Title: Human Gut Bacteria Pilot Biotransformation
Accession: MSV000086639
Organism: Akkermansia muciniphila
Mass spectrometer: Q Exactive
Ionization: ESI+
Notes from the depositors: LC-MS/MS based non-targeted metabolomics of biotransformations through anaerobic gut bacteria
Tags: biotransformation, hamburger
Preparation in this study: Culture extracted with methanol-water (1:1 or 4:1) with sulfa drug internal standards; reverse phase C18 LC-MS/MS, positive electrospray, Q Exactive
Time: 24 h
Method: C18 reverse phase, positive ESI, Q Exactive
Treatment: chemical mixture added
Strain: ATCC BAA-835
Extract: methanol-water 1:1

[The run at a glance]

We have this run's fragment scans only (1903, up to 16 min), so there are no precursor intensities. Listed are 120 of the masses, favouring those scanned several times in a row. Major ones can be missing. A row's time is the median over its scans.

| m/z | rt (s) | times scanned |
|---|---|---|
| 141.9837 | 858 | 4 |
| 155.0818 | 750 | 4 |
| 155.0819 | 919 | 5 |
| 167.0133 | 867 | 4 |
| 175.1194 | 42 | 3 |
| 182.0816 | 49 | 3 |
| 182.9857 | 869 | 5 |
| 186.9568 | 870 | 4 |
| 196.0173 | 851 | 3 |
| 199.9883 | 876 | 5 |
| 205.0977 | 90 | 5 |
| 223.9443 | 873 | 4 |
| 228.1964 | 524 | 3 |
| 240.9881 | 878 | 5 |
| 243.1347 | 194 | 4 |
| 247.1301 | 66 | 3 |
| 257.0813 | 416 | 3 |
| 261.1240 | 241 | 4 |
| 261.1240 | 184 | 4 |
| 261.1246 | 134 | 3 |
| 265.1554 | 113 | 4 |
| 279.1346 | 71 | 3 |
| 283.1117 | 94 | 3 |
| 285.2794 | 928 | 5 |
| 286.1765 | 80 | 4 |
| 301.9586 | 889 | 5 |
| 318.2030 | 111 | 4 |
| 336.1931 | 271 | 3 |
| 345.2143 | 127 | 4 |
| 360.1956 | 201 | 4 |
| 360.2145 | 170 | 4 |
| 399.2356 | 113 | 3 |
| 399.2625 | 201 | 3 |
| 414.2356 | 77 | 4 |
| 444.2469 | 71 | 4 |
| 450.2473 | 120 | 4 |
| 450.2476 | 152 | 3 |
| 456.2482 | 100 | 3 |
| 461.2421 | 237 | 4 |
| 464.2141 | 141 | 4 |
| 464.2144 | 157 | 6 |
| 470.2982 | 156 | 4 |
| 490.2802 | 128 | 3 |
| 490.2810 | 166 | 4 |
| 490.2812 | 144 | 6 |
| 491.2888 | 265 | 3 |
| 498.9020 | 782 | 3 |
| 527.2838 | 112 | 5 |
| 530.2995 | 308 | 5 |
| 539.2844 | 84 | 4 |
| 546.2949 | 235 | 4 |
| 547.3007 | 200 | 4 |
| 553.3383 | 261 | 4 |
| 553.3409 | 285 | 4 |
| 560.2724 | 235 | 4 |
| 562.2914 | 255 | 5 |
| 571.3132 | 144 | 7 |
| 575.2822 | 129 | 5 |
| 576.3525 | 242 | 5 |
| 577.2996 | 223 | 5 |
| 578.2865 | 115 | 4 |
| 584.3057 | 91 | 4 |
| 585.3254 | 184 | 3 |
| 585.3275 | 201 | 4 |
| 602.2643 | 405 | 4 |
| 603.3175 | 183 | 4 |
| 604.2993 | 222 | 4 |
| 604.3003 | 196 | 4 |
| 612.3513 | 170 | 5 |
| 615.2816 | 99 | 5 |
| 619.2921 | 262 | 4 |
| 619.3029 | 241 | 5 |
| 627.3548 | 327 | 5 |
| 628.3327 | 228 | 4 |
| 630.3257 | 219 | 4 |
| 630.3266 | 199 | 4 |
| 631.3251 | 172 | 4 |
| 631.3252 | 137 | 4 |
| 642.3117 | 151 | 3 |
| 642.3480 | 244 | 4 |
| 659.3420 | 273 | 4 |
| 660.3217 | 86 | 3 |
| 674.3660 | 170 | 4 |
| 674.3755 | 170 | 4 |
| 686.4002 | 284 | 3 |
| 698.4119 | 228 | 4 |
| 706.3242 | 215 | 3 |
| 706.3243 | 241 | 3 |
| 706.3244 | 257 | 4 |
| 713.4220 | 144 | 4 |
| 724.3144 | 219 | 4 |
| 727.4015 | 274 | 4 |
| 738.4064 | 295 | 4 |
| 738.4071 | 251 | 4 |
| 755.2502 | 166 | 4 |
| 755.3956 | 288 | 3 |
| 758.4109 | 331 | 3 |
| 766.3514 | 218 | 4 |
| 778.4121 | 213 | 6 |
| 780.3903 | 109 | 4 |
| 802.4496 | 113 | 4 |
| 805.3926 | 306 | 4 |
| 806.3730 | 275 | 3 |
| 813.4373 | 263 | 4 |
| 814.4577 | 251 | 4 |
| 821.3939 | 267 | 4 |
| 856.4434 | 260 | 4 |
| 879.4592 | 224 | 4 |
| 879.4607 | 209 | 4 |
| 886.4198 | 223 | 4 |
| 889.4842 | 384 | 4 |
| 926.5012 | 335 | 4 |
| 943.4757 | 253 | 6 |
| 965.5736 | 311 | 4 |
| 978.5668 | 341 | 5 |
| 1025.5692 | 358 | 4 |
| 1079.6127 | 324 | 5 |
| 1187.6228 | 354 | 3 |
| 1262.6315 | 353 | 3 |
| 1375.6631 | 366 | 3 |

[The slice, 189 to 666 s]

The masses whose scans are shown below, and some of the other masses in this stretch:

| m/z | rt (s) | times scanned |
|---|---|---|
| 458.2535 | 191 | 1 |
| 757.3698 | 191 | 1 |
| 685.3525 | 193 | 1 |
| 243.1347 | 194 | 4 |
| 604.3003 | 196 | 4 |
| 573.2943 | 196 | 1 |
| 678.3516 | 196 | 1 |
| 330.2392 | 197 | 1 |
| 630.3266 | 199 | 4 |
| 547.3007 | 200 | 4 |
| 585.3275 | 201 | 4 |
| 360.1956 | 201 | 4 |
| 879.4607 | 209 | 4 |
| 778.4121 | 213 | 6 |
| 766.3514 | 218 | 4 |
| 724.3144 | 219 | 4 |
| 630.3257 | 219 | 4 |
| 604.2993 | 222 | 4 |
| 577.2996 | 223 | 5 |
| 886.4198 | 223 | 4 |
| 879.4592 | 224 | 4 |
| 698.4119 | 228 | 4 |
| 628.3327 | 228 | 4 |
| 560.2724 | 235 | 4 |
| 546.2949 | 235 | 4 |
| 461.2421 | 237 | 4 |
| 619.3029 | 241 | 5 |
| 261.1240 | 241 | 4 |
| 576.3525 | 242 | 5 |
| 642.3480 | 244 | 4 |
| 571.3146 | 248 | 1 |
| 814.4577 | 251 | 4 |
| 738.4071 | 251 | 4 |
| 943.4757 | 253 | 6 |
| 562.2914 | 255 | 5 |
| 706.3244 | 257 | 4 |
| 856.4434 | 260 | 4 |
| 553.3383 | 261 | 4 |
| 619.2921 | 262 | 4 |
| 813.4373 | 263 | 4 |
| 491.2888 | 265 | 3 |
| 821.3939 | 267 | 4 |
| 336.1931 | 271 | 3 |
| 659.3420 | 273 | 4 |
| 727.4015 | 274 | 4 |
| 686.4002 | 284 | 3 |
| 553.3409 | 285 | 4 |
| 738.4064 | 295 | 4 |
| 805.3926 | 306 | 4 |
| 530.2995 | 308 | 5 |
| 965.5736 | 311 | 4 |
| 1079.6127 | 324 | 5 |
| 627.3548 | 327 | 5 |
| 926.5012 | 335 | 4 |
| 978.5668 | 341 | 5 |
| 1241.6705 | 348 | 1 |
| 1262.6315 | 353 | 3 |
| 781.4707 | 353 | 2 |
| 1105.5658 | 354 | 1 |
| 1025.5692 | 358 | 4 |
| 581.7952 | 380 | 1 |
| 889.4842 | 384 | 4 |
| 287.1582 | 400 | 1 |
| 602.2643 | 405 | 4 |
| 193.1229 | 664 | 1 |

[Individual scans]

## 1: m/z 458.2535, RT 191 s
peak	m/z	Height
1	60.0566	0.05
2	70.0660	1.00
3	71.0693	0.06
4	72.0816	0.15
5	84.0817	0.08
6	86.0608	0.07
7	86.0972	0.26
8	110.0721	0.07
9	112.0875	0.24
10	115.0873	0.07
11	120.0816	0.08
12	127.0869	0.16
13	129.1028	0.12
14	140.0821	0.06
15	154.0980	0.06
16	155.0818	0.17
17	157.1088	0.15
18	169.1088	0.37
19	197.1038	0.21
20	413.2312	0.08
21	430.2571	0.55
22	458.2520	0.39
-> Best ion formula, uncertain: C22H32N7O4+. Estimated probability 0.80.
Peak formulas, by exact mass: 458.2520 precursor; 430.2571 C21H32N7O3+ loss of CO; 413.2312 C21H29N6O3+ loss of CH3NO; 197.1038 C8H13N4O2+; 169.1088 C7H13N4O+; 157.1088 C6H13N4O+; 155.0818 C7H11N2O2+; 154.0980 C7H12N3O+; 140.0821 C6H10N3O+; 129.1028 C6H13N2O+; 127.0869 C6H11N2O+; 120.0816 C8H10N+; 115.0873 C5H11N2O+; 112.0875 C5H10N3+; 110.0721 C5H8N3+; 86.0972 C5H12N+; 86.0608 C4H8NO+; 84.0817 C5H10N+; 72.0816 C4H10N+; 70.0660 C4H8N+
Candidates for C22H31N7O4 [M+H]+, with the chance of each: 8% N=C(N)NCCCC1NC(=O)CNC(=O)C2CCCN2C(=O)C(Cc2ccccc2)NC1=O (in silico); 4% N=C(N)NCCCC1NC(=O)C(Cc2ccccc2)NC(=O)C2CCCN2C(=O)CNC1=O (in silico); 88% none of these

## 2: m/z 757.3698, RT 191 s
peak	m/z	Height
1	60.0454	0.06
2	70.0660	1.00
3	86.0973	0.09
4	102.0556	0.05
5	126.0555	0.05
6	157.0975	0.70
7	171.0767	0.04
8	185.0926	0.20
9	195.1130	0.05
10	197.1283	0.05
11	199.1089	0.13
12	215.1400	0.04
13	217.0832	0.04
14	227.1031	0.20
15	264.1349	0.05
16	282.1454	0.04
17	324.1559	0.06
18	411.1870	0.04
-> By mass alone: 157.0975 C7H13N2O2+, 126.0555 C6H8NO2+, 86.0973 C5H12N+, 70.0660 C4H8N+. Formula: undetermined. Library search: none.

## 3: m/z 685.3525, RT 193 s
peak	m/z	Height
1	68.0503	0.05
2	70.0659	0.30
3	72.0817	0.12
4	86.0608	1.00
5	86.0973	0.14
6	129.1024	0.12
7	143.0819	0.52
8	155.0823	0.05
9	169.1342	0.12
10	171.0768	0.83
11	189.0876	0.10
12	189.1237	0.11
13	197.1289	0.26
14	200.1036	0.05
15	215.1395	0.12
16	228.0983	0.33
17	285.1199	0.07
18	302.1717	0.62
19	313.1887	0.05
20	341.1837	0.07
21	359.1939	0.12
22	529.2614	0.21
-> By mass alone: 171.0768 C7H11N2O3+, 169.1342 C9H17N2O+, 143.0819 C6H11N2O2+, 129.1024 C6H13N2O+, 86.0973 C5H12N+, 86.0608 C4H8NO+, 70.0659 C4H8N+. Formula: undetermined. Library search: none.

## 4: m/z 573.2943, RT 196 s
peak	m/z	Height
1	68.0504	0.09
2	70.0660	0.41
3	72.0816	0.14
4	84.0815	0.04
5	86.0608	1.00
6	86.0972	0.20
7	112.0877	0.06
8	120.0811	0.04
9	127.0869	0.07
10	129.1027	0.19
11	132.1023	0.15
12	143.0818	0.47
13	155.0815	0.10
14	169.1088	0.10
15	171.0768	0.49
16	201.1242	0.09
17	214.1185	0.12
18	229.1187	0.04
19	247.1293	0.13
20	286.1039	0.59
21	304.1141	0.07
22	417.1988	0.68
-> By mass alone: 171.0768 C7H11N2O3+, 169.1088 C7H13N4O+, 143.0818 C6H11N2O2+, 132.1023 C6H14NO2+, 129.1027 C6H13N2O+, 127.0869 C6H11N2O+, 86.0972 C5H12N+, 86.0608 C4H8NO+, 72.0816 C4H10N+, 70.0660 C4H8N+. Formula: undetermined. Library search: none.

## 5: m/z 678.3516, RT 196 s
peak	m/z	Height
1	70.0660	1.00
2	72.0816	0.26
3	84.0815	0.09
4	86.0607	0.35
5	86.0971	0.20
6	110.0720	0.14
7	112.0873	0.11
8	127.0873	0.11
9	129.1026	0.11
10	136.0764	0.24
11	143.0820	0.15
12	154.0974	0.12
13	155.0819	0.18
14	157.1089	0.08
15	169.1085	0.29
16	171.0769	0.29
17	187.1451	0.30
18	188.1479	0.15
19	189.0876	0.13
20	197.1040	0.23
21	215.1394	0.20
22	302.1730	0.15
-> By mass alone: 171.0769 C7H11N2O3+, 169.1085 C7H13N4O+, 157.1089 C6H13N4O+, 155.0819 C7H11N2O2+, 154.0974 C7H12N3O+, 143.0820 C6H11N2O2+, 136.0764 C8H10NO+, 129.1026 C6H13N2O+, 127.0873 C6H11N2O+, 112.0873 C5H10N3+, 86.0971 C5H12N+, 86.0607 C4H8NO+, 84.0815 C5H10N+, 72.0816 C4H10N+, 70.0660 C4H8N+. Formula: undetermined. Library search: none.

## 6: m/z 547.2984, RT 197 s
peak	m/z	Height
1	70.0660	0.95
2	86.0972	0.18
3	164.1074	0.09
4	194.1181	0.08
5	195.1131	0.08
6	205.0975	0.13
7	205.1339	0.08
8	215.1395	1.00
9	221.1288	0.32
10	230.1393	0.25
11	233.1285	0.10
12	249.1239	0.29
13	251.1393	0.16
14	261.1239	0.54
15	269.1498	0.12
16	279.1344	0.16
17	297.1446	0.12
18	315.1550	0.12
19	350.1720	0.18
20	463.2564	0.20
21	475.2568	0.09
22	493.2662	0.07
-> By mass alone: 164.1074 C10H14NO+, 86.0972 C5H12N+, 70.0660 C4H8N+. Ranked ion formulas (unconfirmed): C24H43N4O10+, score 0.11. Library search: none.

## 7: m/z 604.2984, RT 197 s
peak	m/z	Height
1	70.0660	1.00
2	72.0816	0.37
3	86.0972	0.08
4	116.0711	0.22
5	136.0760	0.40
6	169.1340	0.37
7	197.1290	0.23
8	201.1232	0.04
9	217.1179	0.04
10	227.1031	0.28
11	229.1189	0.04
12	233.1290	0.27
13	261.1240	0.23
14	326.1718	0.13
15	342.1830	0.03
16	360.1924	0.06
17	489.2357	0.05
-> Likely beta-casochemotide-1, CC(C)C(NC(=O)C1CCCN1C(=O)C(N)Cc1ccc(O)cc1)C(=O)NC(CCC(=O)O)C(=O)N1CCCC1C(=O)O or a close isomer (C29H41N5O9, [M+H]+). Estimated probability 0.77. Class: Polypeptides.
Peak formulas, by exact mass: 489.2357 C24H33N4O7+ loss of C5H9NO2; 360.1924 C19H26N3O4+; 326.1718 C15H24N3O5+; 261.1240 C14H17N2O3+; 233.1290 C13H17N2O2+; 229.1189 C10H17N2O4+; 227.1031 C10H15N2O4+; 197.1290 C10H17N2O2+; 169.1340 C9H17N2O+; 136.0760 C8H10NO+; 116.0711 C5H10NO2+; 86.0972 C5H12N+; 72.0816 C4H10N+; 70.0660 C4H8N+

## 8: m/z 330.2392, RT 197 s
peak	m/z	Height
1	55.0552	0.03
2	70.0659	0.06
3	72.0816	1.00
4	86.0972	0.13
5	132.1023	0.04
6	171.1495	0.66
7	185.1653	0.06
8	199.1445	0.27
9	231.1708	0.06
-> Likely formula C16H31N3O4 ([M+H]+, ion C16H32N3O4+). Estimated probability 0.99.
Peak formulas, by exact mass: 231.1708 C11H23N2O3+ loss of C5H9NO; 199.1445 C10H19N2O2+ loss of C6H13NO2; 185.1653 C10H21N2O+ loss of C6H11NO3; 171.1495 C9H19N2O+ loss of C7H13NO3; 86.0972 C5H12N+; 72.0816 C4H10N+; 70.0659 C4H8N+
Candidates for C16H31N3O4 [M+H]+, with the chance of each: 29% Val-Val-Leu, CC(C)CC(NC(=O)C(NC(=O)C(N)C(C)C)C(C)C)C(=O)O; 18% Val-Val-Ile, CCC(C)C(NC(=O)C(NC(=O)C(N)C(C)C)C(C)C)C(=O)O; 53% none of these

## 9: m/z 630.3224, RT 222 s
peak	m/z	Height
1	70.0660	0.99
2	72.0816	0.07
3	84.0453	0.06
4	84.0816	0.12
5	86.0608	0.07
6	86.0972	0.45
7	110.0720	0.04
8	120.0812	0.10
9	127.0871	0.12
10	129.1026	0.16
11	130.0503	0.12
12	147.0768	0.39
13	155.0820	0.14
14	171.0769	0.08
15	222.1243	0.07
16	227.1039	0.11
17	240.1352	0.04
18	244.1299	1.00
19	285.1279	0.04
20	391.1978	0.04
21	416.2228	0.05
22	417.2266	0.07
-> By mass alone: 171.0769 C7H11N2O3+, 155.0820 C7H11N2O2+, 147.0768 C5H11N2O3+, 130.0503 C5H8NO3+, 129.1026 C6H13N2O+, 127.0871 C6H11N2O+, 120.0812 C8H10N+, 86.0972 C5H12N+, 86.0608 C4H8NO+, 84.0816 C5H10N+, 72.0816 C4H10N+. Formula: undetermined. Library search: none.

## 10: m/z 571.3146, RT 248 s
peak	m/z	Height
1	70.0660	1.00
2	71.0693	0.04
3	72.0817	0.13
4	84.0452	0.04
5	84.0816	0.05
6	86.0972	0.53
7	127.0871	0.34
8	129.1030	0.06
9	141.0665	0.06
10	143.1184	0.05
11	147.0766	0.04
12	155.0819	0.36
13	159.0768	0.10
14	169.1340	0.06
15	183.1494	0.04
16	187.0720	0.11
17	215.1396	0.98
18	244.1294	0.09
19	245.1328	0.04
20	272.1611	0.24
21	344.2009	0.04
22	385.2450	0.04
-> By mass alone: 169.1340 C9H17N2O+, 159.0768 C6H11N2O3+, 155.0819 C7H11N2O2+, 143.1184 C7H15N2O+, 141.0665 C6H9N2O2+, 129.1030 C6H13N2O+, 127.0871 C6H11N2O+, 86.0972 C5H12N+. Formula: undetermined. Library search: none.

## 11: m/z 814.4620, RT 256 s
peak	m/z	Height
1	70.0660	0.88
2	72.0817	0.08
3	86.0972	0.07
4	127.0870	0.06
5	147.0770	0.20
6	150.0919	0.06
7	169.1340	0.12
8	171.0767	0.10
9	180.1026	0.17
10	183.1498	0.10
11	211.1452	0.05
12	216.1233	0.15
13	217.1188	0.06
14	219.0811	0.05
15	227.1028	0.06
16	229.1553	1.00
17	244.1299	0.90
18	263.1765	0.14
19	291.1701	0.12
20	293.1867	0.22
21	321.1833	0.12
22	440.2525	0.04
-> By mass alone: 171.0767 C7H11N2O3+, 169.1340 C9H17N2O+, 150.0919 C9H12NO+, 147.0770 C5H11N2O3+, 127.0870 C6H11N2O+, 86.0972 C5H12N+. Formula: undetermined. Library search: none.

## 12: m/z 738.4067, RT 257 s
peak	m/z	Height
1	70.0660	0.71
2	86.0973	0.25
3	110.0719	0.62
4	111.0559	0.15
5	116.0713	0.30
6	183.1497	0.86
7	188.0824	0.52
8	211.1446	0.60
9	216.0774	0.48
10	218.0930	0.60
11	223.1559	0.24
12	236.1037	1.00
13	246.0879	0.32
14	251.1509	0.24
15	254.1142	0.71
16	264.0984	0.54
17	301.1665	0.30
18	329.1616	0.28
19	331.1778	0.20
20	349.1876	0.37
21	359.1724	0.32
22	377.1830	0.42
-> By mass alone: 116.0713 C5H10NO2+, 111.0559 C5H7N2O+, 110.0719 C5H8N3+, 86.0973 C5H12N+. Formula: undetermined. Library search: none.

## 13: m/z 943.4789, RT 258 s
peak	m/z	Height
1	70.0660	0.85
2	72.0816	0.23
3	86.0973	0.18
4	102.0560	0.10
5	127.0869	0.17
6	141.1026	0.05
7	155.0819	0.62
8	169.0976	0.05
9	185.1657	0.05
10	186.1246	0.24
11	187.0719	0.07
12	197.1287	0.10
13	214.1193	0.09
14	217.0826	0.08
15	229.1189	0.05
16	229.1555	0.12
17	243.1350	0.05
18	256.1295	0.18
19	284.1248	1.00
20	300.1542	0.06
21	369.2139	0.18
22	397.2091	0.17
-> Likely formula C40H66N10O16 ([M+H]+, ion C40H67N10O16+). Estimated probability 0.73.
Peak formulas, by exact mass: 300.1542 C9H18N9O3+; 284.1248 C12H18N3O5+; 256.1295 C11H18N3O4+; 243.1350 C11H19N2O4+; 229.1555 C11H21N2O3+; 229.1189 C10H17N2O4+; 217.0826 C8H13N2O5+; 214.1193 C9H16N3O3+; 197.1287 C10H17N2O2+; 187.0719 C7H11N2O4+; 186.1246 C8H16N3O2+; 185.1657 C10H21N2O+; 169.0976 C8H13N2O2+; 155.0819 C7H11N2O2+; 141.1026 C7H13N2O+; 127.0869 C6H11N2O+; 102.0560 C4H8NO2+; 86.0973 C5H12N+; 72.0816 C4H10N+; 70.0660 C4H8N+

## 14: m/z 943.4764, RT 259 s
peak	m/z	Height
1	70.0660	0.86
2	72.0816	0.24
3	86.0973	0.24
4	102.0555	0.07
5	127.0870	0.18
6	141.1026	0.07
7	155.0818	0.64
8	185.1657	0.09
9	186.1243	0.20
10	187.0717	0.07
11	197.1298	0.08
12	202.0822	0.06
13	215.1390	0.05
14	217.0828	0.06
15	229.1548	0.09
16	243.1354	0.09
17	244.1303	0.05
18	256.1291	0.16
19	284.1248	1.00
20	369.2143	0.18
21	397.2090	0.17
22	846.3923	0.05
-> Likely formula C40H66N10O16 ([M+H]+, ion C40H67N10O16+). Estimated probability 0.73.
Peak formulas, by exact mass: 846.3923 C39H56N7O14+; 284.1248 C12H18N3O5+; 244.1303 C10H18N3O4+; 229.1548 C11H21N2O3+; 217.0828 C8H13N2O5+; 215.1390 C10H19N2O3+; 202.0822 C7H12N3O4+; 197.1298 C10H17N2O2+; 187.0717 C7H11N2O4+; 186.1243 C8H16N3O2+; 185.1657 C10H21N2O+; 155.0818 C7H11N2O2+; 141.1026 C7H13N2O+; 127.0870 C6H11N2O+; 102.0555 C4H8NO2+; 86.0973 C5H12N+; 72.0816 C4H10N+; 70.0660 C4H8N+

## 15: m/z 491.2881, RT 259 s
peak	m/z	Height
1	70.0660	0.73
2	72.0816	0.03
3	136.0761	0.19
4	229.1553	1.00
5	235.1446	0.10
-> Best ion formula, uncertain: C25H39N4O6+. Estimated probability 0.89.
Peak formulas, by exact mass: 235.1446 C13H19N2O2+; 229.1553 C11H21N2O3+; 136.0761 C8H10NO+; 70.0660 C4H8N+

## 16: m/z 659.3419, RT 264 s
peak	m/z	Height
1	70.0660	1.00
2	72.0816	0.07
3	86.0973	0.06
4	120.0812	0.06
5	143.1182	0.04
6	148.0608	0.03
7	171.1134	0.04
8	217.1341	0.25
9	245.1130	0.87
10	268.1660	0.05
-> Likely CC(NC(=O)C(N)C(C)C)C(=O)N1CCCC1C(=O)NC(Cc1ccccc1)C(=O)N1CCCC1C(=O)NC(CCC(=O)O)C(=O)O or a close isomer (C32H46N6O9, [M+H]+). Estimated probability 0.74.
Peak formulas, by exact mass: 268.1660 C13H22N3O3+; 245.1130 C8H15N5O4+•; 217.1341 C13H17N2O+; 120.0812 C8H10N+; 86.0973 C5H12N+; 72.0816 C4H10N+; 70.0660 C4H8N+

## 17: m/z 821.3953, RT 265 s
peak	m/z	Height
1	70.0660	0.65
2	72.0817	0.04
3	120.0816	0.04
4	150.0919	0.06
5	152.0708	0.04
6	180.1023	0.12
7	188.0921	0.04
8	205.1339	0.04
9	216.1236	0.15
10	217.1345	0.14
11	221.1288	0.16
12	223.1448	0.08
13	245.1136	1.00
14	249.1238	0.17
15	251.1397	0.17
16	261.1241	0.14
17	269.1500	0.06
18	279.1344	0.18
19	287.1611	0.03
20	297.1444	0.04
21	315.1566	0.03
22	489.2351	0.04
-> Best ion formula, uncertain: C38H57N6O14+. Estimated probability 0.72.
Peak formulas, by exact mass: 279.1344 C14H19N2O4+; 269.1500 C13H21N2O4+; 261.1241 C14H17N2O3+; 251.1397 C13H19N2O3+; 249.1238 C13H17N2O3+; 245.1136 C10H17N2O5+; 223.1448 C12H19N2O2+; 221.1288 C12H17N2O2+; 217.1345 C13H17N2O+; 216.1236 C10H18NO4+; 180.1023 C10H14NO2+; 150.0919 C9H12NO+; 70.0660 C4H8N+

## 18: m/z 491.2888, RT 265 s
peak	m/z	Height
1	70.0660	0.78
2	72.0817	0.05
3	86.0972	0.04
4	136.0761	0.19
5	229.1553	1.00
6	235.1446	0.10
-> Best ion formula, uncertain: C25H39N4O6+. Estimated probability 0.89.
Peak formulas, by exact mass: 235.1446 C13H19N2O2+; 229.1553 C11H21N2O3+; 136.0761 C8H10NO+; 72.0817 C4H10N+; 70.0660 C4H8N+

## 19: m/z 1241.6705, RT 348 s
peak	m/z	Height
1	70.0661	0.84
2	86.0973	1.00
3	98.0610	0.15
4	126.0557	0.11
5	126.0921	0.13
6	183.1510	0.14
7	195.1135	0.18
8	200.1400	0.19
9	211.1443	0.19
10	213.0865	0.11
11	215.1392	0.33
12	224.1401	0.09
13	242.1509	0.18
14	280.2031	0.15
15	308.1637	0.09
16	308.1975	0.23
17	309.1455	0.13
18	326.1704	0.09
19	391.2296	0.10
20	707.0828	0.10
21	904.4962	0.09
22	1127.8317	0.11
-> By mass alone: 126.0921 C7H12NO+, 126.0557 C6H8NO2+, 98.0610 C5H8NO+, 86.0973 C5H12N+. Formula: undetermined. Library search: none.

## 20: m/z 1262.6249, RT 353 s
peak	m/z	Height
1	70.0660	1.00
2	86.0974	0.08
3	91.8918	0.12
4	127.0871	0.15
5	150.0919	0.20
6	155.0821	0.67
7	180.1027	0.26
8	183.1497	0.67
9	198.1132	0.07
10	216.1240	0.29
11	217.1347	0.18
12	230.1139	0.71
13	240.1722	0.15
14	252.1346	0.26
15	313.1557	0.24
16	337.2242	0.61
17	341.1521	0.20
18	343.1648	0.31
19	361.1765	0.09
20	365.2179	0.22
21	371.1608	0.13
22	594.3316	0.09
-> By mass alone: 155.0821 C7H11N2O2+, 150.0919 C9H12NO+, 127.0871 C6H11N2O+. Formula: undetermined. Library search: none.

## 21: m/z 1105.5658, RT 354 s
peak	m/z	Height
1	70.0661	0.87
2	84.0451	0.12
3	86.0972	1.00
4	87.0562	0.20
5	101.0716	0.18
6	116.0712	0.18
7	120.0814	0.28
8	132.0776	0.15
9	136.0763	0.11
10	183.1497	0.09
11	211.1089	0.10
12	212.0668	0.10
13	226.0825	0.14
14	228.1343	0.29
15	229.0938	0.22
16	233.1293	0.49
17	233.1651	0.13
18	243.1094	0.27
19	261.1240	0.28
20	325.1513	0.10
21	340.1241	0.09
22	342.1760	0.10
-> By mass alone: 136.0763 C8H10NO+, 120.0814 C8H10N+, 116.0712 C5H10NO2+, 101.0716 C4H9N2O+, 87.0562 C3H7N2O+, 86.0972 C5H12N+, 84.0451 C4H6NO+. Formula: undetermined. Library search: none.

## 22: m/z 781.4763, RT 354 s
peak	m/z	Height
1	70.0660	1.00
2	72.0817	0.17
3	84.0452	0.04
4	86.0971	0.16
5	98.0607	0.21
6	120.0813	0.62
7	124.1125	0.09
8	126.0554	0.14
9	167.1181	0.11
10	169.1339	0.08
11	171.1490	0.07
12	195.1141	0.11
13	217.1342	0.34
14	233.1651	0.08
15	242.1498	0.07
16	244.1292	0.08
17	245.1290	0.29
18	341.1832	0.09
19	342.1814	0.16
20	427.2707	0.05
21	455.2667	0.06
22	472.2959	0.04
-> By mass alone: 169.1339 C9H17N2O+, 126.0554 C6H8NO2+, 124.1125 C8H14N+, 120.0813 C8H10N+, 98.0607 C5H8NO+, 86.0971 C5H12N+. Formula: undetermined. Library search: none.

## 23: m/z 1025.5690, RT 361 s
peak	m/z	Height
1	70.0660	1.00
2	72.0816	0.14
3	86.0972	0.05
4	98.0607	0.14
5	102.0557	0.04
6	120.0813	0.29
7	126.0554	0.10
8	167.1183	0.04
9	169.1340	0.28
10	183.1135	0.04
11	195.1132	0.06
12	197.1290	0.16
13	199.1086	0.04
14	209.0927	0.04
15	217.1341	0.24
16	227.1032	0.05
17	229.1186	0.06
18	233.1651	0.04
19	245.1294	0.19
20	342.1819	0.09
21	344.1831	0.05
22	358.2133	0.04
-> Best ion formula, uncertain: C50H77N10O13+. Estimated probability 0.75.
Peak formulas, by exact mass: 342.1819 C19H24N3O3+; 245.1294 C14H17N2O2+; 229.1186 C10H17N2O4+; 227.1032 C10H15N2O4+; 217.1341 C13H17N2O+; 209.0927 C10H13N2O3+; 197.1290 C10H17N2O2+; 195.1132 C10H15N2O2+; 169.1340 C9H17N2O+; 167.1183 C9H15N2O+; 126.0554 C6H8NO2+; 120.0813 C8H10N+; 102.0557 C4H8NO2+; 98.0607 C5H8NO+; 86.0972 C5H12N+; 72.0816 C4H10N+; 70.0660 C4H8N+

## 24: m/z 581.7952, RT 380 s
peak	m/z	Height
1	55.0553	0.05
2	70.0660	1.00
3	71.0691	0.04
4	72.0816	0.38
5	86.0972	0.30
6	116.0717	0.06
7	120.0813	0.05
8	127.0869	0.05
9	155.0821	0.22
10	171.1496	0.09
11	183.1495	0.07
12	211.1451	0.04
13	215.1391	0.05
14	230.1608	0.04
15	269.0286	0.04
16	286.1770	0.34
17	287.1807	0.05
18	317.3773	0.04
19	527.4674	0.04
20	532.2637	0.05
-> By mass alone: 171.1496 C9H19N2O+, 155.0821 C7H11N2O2+, 127.0869 C6H11N2O+, 120.0813 C8H10N+, 86.0972 C5H12N+, 72.0816 C4H10N+. Formula: undetermined. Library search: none.

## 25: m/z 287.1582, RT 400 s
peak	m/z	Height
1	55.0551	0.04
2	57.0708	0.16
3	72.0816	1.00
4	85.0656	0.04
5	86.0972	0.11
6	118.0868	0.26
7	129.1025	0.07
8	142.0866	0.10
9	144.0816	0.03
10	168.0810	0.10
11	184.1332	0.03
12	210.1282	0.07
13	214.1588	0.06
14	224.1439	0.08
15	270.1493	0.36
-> By mass alone: 129.1025 C6H13N2O+, 118.0868 C5H12NO2+, 86.0972 C5H12N+, 72.0816 C4H10N+. Formula: undetermined. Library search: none.

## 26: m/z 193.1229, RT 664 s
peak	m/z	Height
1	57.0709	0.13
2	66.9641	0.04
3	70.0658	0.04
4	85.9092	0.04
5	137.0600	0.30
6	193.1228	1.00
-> Precursor loses C4H8 to 137.0600. By mass alone: 70.0658 C4H8N+. Formula: undetermined. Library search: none.

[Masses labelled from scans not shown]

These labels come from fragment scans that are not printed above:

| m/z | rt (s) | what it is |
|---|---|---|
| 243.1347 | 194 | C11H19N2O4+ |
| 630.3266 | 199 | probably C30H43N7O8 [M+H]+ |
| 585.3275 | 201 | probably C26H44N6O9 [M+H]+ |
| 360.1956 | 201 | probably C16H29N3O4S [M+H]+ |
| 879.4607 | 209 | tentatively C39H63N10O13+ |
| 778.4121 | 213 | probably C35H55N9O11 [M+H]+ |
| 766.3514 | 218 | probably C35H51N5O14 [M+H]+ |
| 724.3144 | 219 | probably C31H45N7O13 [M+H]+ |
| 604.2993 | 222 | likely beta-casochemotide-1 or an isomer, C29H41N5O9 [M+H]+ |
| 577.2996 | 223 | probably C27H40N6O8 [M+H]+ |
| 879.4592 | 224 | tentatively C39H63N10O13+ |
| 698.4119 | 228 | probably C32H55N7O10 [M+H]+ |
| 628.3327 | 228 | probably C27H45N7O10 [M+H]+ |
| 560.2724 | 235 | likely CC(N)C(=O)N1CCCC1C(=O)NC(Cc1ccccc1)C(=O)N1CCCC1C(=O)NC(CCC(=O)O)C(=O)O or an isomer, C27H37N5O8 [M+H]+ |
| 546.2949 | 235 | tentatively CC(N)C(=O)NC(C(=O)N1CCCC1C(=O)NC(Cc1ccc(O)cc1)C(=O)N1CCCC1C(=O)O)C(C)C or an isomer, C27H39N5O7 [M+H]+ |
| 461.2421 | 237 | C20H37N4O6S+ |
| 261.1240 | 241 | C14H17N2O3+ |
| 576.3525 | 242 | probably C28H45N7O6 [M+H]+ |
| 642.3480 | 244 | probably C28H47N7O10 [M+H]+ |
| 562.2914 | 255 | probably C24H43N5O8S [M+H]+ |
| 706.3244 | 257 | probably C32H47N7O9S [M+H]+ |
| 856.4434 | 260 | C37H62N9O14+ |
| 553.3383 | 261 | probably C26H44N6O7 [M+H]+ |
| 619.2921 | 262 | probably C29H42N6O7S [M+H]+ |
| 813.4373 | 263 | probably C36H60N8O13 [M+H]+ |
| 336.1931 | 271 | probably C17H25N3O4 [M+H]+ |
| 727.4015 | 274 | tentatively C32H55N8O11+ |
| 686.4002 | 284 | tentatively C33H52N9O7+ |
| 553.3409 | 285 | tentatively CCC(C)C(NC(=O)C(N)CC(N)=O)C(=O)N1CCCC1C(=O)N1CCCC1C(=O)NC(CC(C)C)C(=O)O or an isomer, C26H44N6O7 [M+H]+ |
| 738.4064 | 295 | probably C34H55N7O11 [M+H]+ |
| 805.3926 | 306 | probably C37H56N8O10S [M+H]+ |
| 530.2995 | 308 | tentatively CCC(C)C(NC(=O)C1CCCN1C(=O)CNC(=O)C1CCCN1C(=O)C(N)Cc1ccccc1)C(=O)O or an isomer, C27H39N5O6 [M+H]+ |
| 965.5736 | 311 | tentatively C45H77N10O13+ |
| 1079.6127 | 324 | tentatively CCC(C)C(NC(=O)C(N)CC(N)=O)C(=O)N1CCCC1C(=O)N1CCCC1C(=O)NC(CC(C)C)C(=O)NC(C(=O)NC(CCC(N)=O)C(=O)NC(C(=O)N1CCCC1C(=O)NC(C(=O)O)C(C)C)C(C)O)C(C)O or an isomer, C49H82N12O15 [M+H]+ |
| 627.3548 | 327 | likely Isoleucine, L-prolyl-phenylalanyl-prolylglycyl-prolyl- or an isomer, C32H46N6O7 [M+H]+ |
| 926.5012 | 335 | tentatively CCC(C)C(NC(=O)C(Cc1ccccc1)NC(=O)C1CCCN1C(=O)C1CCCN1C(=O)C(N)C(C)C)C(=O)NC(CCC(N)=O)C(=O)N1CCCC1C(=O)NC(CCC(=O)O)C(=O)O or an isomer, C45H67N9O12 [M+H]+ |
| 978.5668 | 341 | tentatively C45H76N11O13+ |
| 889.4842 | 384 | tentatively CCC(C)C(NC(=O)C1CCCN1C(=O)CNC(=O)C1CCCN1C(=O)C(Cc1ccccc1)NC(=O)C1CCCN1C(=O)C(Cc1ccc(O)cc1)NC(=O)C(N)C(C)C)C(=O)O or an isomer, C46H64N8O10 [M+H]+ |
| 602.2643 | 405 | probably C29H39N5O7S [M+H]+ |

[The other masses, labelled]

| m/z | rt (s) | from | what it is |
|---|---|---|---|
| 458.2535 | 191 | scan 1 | tentatively C22H32N7O4+ |
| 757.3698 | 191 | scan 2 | no label |
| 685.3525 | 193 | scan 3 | no label |
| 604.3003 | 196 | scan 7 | likely beta-casochemotide-1 or an isomer, C29H41N5O9 [M+H]+ |
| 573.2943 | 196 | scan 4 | no label |
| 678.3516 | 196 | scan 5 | no label |
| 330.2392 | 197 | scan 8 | probably C16H31N3O4 [M+H]+ |
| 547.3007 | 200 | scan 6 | no label |
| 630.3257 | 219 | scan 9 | no label |
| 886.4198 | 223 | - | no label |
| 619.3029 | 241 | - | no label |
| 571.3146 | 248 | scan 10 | no label |
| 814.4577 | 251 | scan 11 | no label |
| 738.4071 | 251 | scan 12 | no label |
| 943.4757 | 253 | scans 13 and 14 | probably C40H66N10O16 [M+H]+ |
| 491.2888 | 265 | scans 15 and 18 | tentatively C25H39N4O6+ |
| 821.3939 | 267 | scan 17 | tentatively C38H57N6O14+ |
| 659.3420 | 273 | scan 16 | likely CC(NC(=O)C(N)C(C)C)C(=O)N1CCCC1C(=O)NC(Cc1ccccc1)C(=O)N1CCCC1C(=O)NC(CCC(=O)O)C(=O)O or an isomer, C32H46N6O9 [M+H]+ |
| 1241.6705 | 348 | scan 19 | no label |
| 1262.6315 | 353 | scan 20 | no label |
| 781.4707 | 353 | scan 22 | no label |
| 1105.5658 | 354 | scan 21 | no label |
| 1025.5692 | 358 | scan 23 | tentatively C50H77N10O13+ |
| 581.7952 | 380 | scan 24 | no label |
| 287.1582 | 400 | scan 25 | no label |
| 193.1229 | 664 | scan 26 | no label |